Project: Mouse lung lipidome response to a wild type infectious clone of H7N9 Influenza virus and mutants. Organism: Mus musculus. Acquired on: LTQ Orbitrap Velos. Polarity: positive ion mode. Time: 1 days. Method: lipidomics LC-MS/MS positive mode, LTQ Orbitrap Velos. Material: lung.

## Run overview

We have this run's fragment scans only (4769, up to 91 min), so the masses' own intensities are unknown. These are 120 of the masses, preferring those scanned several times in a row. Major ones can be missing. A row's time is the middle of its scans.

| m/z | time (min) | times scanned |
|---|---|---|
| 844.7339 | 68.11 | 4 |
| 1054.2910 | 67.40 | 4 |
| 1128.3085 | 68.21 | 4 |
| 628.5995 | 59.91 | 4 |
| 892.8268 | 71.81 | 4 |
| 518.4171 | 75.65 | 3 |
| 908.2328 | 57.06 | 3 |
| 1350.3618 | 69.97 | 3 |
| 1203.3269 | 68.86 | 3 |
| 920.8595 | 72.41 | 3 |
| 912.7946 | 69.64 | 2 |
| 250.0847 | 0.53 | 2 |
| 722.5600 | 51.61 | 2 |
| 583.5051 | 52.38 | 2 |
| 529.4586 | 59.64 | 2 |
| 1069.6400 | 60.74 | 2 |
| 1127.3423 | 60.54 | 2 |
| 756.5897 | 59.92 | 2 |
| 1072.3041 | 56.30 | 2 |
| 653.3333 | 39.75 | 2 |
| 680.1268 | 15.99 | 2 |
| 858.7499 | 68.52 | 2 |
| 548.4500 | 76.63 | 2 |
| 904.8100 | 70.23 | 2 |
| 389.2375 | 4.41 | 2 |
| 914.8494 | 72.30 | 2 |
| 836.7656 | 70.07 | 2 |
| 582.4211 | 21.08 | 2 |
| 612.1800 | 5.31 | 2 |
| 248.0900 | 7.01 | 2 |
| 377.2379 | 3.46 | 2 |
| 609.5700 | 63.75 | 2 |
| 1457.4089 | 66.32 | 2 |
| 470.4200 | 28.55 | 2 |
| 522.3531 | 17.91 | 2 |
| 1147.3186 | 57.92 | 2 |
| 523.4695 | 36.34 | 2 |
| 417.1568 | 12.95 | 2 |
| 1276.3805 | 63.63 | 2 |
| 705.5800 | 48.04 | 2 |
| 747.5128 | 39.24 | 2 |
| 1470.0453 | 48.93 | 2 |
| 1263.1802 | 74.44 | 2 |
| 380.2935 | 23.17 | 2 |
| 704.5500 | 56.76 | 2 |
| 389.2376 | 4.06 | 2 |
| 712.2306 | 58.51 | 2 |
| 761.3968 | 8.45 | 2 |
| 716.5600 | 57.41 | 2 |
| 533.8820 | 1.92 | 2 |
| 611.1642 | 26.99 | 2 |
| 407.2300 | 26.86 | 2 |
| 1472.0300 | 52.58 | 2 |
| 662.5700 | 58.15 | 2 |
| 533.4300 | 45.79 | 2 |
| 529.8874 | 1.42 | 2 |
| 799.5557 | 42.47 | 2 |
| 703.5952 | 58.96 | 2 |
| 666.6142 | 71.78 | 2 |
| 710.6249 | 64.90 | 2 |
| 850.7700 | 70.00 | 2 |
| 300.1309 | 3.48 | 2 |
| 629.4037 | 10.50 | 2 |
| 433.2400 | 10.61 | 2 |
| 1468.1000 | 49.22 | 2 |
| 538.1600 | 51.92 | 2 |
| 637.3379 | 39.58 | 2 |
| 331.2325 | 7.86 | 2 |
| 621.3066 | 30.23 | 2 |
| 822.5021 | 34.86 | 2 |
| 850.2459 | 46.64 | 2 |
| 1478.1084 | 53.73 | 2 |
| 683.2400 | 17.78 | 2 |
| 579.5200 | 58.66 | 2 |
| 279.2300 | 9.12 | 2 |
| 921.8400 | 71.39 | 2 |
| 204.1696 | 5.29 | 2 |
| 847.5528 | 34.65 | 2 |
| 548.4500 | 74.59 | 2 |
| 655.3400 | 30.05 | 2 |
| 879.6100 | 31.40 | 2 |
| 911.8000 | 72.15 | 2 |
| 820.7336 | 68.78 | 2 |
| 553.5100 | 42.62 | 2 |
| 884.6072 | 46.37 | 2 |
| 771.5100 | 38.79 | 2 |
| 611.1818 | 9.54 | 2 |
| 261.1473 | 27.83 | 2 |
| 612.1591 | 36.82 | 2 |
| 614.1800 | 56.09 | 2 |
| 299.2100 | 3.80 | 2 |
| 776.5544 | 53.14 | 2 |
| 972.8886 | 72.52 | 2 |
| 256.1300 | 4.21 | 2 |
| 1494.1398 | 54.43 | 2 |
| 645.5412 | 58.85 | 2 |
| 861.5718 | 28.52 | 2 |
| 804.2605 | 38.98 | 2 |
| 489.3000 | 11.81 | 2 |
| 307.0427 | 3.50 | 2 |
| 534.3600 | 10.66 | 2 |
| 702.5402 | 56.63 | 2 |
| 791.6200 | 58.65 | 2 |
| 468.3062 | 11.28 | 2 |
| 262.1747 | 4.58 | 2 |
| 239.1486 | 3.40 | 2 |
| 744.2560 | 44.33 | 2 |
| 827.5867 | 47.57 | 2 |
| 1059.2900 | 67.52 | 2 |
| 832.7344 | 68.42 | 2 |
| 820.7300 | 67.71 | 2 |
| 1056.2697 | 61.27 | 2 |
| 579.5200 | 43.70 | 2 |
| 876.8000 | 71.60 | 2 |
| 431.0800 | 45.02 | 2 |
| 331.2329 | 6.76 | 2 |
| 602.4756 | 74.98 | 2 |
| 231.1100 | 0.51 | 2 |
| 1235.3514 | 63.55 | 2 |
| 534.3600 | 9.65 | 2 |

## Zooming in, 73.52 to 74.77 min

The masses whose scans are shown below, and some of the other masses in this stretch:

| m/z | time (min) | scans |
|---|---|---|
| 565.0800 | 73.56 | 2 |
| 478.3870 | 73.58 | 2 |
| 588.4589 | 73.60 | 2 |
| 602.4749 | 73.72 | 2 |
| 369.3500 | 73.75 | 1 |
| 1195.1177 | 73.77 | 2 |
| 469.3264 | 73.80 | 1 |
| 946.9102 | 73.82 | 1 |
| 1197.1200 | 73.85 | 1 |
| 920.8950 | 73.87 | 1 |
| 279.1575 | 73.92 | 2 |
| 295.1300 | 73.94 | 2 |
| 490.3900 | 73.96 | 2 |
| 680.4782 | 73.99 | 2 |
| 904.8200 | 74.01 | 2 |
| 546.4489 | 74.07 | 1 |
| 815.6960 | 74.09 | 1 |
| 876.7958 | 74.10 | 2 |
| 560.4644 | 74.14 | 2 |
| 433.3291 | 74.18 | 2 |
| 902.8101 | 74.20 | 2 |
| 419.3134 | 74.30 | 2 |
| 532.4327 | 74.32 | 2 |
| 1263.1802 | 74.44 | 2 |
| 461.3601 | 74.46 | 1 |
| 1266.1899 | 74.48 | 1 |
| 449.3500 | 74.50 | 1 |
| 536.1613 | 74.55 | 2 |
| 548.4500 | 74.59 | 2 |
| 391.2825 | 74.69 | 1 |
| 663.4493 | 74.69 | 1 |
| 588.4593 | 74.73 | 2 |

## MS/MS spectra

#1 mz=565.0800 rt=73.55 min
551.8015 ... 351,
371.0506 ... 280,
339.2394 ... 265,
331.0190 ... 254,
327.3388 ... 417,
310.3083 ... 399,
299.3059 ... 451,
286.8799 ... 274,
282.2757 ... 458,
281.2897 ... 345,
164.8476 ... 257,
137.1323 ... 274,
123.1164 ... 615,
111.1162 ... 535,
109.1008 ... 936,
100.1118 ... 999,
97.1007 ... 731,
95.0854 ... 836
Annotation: [M+H]+ of C16H26N2O16P2; a weak lead is dTDP-D-glucose, Cc1cn(C2CC(O)C(COP(=O)(O)OP(=O)(O)OC3OC(CO)C(O)C(O)C3O)O2)c(=O)[nH]c1=O or something close to it. A better scan would help confirm this.
Annotated peaks: 137.1323 = C10H17+ | 123.1164 = C9H15+ | 111.1162 = C8H15+ | 109.1008 = C8H13+ | 100.1118 = C6H14N+ | 97.1007 = C7H13+ | 95.0854 = C7H11+

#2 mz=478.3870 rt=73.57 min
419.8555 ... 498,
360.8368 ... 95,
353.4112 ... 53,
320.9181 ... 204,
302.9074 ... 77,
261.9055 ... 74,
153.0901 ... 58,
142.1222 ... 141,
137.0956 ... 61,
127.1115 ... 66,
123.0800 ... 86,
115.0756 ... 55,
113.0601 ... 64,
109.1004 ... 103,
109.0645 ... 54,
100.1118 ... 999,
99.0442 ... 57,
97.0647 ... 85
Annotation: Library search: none. Formula: undetermined. By mass alone: 142.1222 C8H16NO+, 137.0956 C9H13O+, 127.1115 C8H15O+, 123.0800 C8H11O+, 115.0756 C6H11O2+, 113.0601 C6H9O2+, 109.1004 C8H13+, 109.0645 C7H9O+, 100.1118 C6H14N+, 99.0442 C5H7O2+, 97.0647 C6H9O+.

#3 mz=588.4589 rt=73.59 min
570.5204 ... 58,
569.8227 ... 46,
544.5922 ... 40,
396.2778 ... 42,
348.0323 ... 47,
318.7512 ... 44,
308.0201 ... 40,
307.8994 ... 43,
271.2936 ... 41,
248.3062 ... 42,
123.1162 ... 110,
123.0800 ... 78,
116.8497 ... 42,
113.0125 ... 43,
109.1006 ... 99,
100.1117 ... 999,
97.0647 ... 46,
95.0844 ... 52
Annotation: Tentative composition C36H62NO5+. A better scan would help confirm this.
Annotated peaks: 123.1162 = C9H15+ | 123.0800 = C8H11O+ | 109.1006 = C8H13+ | 100.1117 = C6H14N+ | 97.0647 = C6H9O+ | 95.0844 = C7H11+

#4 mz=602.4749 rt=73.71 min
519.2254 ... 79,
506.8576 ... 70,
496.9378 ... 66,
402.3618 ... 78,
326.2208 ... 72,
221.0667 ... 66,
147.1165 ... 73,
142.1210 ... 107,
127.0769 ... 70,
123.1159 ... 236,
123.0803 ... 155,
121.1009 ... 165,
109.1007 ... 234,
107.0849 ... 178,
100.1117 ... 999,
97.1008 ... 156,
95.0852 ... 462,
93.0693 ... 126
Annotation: Tentative composition C37H64NO5+. A better scan would help confirm this.
Annotated peaks: 147.1165 = C11H15+ | 123.1159 = C9H15+ | 123.0803 = C8H11O+ | 121.1009 = C9H13+ | 109.1007 = C8H13+ | 107.0849 = C8H11+ | 100.1117 = C6H14N+ | 97.1008 = C7H13+ | 95.0852 = C7H11+ | 93.0693 = C7H9+

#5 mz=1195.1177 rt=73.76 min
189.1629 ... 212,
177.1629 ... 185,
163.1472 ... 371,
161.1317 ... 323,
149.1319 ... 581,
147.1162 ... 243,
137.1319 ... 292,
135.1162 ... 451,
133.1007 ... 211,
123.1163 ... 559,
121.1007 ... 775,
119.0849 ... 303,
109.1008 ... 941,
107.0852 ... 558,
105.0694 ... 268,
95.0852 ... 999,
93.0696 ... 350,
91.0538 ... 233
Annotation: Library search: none. Formula: undetermined. By mass alone: 163.1472 C12H19+, 161.1317 C12H17+, 149.1319 C11H17+, 147.1162 C11H15+, 137.1319 C10H17+, 135.1162 C10H15+, 133.1007 C10H13+, 123.1163 C9H15+, 121.1007 C9H13+, 119.0849 C9H11+, 109.1008 C8H13+, 107.0852 C8H11+, 105.0694 C8H9+, 95.0852 C7H11+, 93.0696 C7H9+, 91.0538 C7H7+.

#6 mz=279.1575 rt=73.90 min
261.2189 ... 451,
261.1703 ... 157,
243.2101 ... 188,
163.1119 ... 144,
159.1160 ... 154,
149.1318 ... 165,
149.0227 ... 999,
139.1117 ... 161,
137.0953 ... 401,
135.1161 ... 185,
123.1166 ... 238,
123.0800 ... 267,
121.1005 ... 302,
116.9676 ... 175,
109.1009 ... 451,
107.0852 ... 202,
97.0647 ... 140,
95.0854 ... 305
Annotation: C16H23O4+; most likely C16H22O4 as [M+H]+. No structure assigned. Likely class: Benzene and substituted derivatives.
Candidates for C16H22O4 [M+H]+, with the chance of each: Dibutyl phthalate, CCCCOC(=O)c1ccccc1C(=O)OCCCC (26%) | MEHP, CCCCC(CC)COC(=O)c1ccccc1C(=O)O (9%) | Diisobutyl phthalate, CC(C)COC(=O)c1ccccc1C(=O)OCC(C)C (8%) | Octyl hydrogen phthalate, CCCCCCCCOC(=O)c1ccccc1C(=O)O (4%) | something else (53%)
Annotated peaks: 163.1119 = C11H15O+ | 159.1160 = C12H15+ | 149.1318 = C11H17+ | 149.0227 = C8H5O3+ | 139.1117 = C9H15O+ | 137.0953 = C9H13O+ | 135.1161 = C10H15+ | 123.1166 = C9H15+ | 123.0800 = C8H11O+ | 121.1005 = C9H13+ | 109.1009 = C8H13+ | 107.0852 = C8H11+ | 97.0647 = C6H9O+ | 95.0854 = C7H11+

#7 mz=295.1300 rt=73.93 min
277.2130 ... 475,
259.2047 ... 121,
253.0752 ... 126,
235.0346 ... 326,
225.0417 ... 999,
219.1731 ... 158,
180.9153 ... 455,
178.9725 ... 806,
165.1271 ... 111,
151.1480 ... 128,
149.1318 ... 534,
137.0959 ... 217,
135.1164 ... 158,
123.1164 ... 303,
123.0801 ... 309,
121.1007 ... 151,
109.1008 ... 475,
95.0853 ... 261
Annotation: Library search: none. Formula: undetermined. By mass alone: 165.1271 C11H17O+, 151.1480 C11H19+, 149.1318 C11H17+, 137.0959 C9H13O+, 135.1164 C10H15+, 123.1164 C9H15+, 123.0801 C8H11O+, 121.1007 C9H13+, 109.1008 C8H13+, 95.0853 C7H11+.

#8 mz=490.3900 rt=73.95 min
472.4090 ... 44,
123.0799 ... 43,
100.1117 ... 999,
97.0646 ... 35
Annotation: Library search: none. Formula candidates: C27H56NO4S+ 0.40. By mass alone: 100.1117 C6H14N+.

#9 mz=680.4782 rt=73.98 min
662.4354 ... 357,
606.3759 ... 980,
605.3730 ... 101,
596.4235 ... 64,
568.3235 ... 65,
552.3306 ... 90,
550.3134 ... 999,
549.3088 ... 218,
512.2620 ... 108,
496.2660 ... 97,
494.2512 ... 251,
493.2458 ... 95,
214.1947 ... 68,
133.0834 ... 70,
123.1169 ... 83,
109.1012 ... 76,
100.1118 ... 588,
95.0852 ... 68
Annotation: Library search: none. Formula: undetermined. By mass alone: 123.1169 C9H15+, 109.1012 C8H13+, 100.1118 C6H14N+, 95.0852 C7H11+.

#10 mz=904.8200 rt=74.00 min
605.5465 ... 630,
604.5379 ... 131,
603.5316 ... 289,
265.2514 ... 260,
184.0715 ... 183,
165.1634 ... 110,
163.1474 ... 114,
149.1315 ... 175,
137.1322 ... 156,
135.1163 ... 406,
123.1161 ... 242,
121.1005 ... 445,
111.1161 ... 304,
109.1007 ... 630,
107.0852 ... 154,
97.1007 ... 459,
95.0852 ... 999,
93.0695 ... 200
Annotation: Tentative composition C57H108NO6+.

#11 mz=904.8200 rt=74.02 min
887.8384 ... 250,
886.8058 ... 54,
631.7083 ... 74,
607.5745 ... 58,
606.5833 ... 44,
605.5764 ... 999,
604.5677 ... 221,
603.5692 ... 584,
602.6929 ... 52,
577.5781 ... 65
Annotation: Tentative composition C57H108NO6+. The selected precursor is its M+2 isotope peak.

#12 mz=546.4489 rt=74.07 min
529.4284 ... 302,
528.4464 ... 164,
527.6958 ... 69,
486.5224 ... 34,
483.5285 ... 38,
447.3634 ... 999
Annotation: Tentative composition C34H60NO4+. A better scan would help confirm this.

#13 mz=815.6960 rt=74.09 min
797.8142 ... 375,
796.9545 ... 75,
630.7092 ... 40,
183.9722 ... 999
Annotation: Tentative composition C47H96N2O6P+. Some main peaks are unassigned, so the spectrum may be mixed.

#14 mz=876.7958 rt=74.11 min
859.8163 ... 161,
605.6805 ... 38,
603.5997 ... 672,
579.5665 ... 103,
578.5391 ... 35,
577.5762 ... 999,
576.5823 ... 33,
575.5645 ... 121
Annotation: Ion formula C55H106NO6+; adduct and structure open. A better scan would help confirm this.
Annotated peaks: 579.5665 = C38H75O3+

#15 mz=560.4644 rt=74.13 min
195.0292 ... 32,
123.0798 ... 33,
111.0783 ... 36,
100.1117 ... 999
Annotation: Ion formula C35H62NO4+; adduct and structure open. A better scan would help confirm this.
Annotated peaks: 100.1117 = C6H14N+

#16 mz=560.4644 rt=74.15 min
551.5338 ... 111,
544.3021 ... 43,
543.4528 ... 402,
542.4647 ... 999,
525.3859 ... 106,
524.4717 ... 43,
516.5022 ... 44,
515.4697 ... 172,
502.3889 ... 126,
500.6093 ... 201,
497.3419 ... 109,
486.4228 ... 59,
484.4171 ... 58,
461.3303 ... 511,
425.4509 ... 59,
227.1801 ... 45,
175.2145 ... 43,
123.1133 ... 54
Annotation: Tentative composition C35H62NO4+. A better scan would help confirm this. Some main peaks are unassigned, so the spectrum may be mixed.

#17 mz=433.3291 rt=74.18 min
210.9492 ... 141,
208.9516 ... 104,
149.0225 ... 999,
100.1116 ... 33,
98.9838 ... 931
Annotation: Tentative composition C27H45O4+. Some main peaks are unassigned, so the spectrum may be mixed.

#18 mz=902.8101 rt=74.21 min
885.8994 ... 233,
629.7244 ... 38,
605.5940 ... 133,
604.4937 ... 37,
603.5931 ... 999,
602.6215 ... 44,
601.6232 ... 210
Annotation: Tentative composition C57H108NO6+.
Annotated peaks: 602.6215 = C41H80NO+ | 601.6232 = C42H81O+

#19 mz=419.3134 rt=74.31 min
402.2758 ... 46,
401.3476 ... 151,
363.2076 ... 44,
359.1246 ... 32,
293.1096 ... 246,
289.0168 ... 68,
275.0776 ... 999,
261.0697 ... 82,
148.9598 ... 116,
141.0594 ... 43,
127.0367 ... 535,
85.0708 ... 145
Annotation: Ion formula C26H43O4+; adduct and structure open. A better scan would help confirm this. Some main peaks are unassigned, so the spectrum may be mixed.

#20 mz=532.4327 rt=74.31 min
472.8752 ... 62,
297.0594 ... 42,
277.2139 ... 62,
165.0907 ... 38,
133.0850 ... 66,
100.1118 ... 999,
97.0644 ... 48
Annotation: Tentative composition C33H58NO4+. A better scan would help confirm this.
Annotated peaks: 277.2139 = C18H29O2+ | 97.0644 = C6H9O+

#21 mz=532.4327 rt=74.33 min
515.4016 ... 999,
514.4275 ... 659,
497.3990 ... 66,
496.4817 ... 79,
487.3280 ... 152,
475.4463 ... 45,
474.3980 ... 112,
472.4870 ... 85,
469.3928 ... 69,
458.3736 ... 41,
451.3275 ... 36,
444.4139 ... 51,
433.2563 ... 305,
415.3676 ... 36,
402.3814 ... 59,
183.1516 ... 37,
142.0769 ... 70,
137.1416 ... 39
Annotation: Tentative composition C33H58NO4+.

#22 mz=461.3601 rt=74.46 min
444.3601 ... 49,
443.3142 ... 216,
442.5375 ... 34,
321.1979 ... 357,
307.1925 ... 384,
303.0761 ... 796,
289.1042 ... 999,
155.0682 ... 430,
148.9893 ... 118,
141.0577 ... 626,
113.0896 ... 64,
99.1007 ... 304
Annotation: Ion formula C29H49O4+; adduct and structure open. A better scan would help confirm this. Some main peaks are unassigned, so the spectrum may be mixed.

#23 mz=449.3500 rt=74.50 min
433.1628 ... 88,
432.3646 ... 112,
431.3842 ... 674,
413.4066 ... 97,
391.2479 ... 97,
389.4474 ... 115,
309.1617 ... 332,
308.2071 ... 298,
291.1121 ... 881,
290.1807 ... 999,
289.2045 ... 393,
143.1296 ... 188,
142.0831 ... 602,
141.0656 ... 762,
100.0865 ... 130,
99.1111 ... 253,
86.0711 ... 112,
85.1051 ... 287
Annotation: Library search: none. Formula: undetermined. By mass alone: 141.0656 C6H9N2O2+, 100.0865 C4H10N3+.

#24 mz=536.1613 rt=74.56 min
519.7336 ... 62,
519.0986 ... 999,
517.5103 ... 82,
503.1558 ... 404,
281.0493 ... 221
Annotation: Likely siloxane background ion. A better scan would help confirm this.

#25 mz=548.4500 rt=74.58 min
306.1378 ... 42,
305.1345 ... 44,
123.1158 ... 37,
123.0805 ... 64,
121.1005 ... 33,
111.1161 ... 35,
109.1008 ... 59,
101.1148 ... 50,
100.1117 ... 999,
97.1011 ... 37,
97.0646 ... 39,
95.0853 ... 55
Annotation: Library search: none. Formula candidates: C30H62NO7+ 0.52. Assuming C30H62NO7+: assigned ions: 123.0805 C8H11O+, 109.1008 C8H13+, 95.0853 C7H11+.

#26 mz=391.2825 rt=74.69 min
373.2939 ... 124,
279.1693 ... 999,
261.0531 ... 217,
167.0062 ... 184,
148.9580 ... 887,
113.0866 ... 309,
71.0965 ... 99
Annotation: Tentative composition C24H39O4+. A better scan would help confirm this. Some main peaks are unassigned, so the spectrum may be mixed.

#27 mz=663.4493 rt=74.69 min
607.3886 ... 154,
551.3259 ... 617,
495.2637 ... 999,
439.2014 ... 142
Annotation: Likely Tris(2,4-di-tert-butylphenyl)phosphate, CC(C)(C)c1ccc(OP(=O)(Oc2ccc(C(C)(C)C)cc2C(C)(C)C)Oc2ccc(C(C)(C)C)cc2C(C)(C)C)c(C(C)(C)C)c1 (C42H63O4P, [M+H]+). Likely class: Organic phosphoric acids and derivatives.
Candidates for C42H63O4P [M+H]+, with the chance of each: Tris(2,4-di-tert-butylphenyl)phosphate, CC(C)(C)c1ccc(OP(=O)(Oc2ccc(C(C)(C)C)cc2C(C)(C)C)Oc2ccc(C(C)(C)C)cc2C(C)(C)C)c(C(C)(C)C)c1 (80%) | tris(3,5-ditert-butylphenyl) phosphate, CC(C)(C)c1cc(OP(=O)(Oc2cc(C(C)(C)C)cc(C(C)(C)C)c2)Oc2cc(C(C)(C)C)cc(C(C)(C)C)c2)cc(C(C)(C)C)c1 (4%) | something else (16%)
Annotated peaks: 607.3886 = C38H56O4P+ loss of C4H8 | 551.3259 = C34H48O4P+ | 495.2637 = C30H40O4P+ | 439.2014 = C26H32O4P+

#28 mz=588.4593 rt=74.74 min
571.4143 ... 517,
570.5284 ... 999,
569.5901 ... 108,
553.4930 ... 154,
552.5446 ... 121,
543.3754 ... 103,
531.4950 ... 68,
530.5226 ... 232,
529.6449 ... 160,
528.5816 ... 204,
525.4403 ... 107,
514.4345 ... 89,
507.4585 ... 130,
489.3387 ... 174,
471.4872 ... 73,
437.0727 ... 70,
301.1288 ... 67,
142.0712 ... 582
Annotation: Tentative composition C36H62NO5+. A better scan would help confirm this.

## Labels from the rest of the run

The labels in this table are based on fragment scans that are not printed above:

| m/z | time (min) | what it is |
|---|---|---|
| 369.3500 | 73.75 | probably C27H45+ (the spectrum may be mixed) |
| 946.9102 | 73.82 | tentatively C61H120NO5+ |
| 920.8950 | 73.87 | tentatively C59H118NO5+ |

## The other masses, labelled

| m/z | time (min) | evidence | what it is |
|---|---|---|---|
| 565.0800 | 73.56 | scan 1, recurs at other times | tentatively dTDP-D-glucose or an isomer, C16H26N2O16P2 [M+H]+ (perhaps background, or a peak's tail) |
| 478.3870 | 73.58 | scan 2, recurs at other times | not assigned (perhaps background, or a peak's tail) |
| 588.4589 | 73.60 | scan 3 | tentatively C36H62NO5+ |
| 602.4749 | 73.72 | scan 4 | tentatively C37H64NO5+ |
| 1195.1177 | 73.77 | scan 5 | not assigned |
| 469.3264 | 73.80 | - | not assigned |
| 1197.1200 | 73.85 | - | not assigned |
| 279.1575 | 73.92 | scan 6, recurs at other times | probably C16H22O4 [M+H]+ (perhaps background, or a peak's tail) |
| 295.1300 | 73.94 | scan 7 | not assigned |
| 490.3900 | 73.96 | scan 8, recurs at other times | not assigned (perhaps background, or a peak's tail) |
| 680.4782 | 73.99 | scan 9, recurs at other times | not assigned (perhaps background, or a peak's tail) |
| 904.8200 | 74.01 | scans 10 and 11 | perhaps an isotope peak of C57H108NO6+ |
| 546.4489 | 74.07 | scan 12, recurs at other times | tentatively C34H60NO4+ (perhaps background, or a peak's tail) |
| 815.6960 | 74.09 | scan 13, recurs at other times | tentatively C47H96N2O6P+ (the spectrum may be mixed) (perhaps background, or a peak's tail) |
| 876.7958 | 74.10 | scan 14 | probably C55H106NO6+ |
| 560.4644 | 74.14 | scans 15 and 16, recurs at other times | probably C35H62NO4+ (perhaps background, or a peak's tail) |
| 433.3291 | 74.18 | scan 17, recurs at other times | tentatively C27H45O4+ (the spectrum may be mixed) (perhaps background, or a peak's tail) |
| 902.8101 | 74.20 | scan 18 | tentatively C57H108NO6+ |
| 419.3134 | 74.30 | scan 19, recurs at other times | probably C26H43O4+ (the spectrum may be mixed) (perhaps background, or a peak's tail) |
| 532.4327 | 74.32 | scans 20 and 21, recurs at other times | tentatively C33H58NO4+ (perhaps background, or a peak's tail) |
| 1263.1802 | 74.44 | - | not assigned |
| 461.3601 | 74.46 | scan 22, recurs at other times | probably C29H49O4+ (the spectrum may be mixed) (perhaps background, or a peak's tail) |
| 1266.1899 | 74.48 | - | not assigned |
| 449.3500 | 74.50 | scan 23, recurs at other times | not assigned (perhaps background, or a peak's tail) |
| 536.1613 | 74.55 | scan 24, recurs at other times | probably a siloxane background ion (perhaps background, or a peak's tail) |
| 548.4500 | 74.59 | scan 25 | not assigned |
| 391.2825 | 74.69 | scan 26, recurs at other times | tentatively C24H39O4+ (the spectrum may be mixed) (perhaps background, or a peak's tail) |
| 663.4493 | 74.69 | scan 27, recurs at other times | likely Tris(2,4-di-tert-butylphenyl)phosphate, C42H63O4P [M+H]+, usually a lab contaminant (perhaps background, or a peak's tail) |
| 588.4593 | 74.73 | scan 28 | tentatively C36H62NO5+ |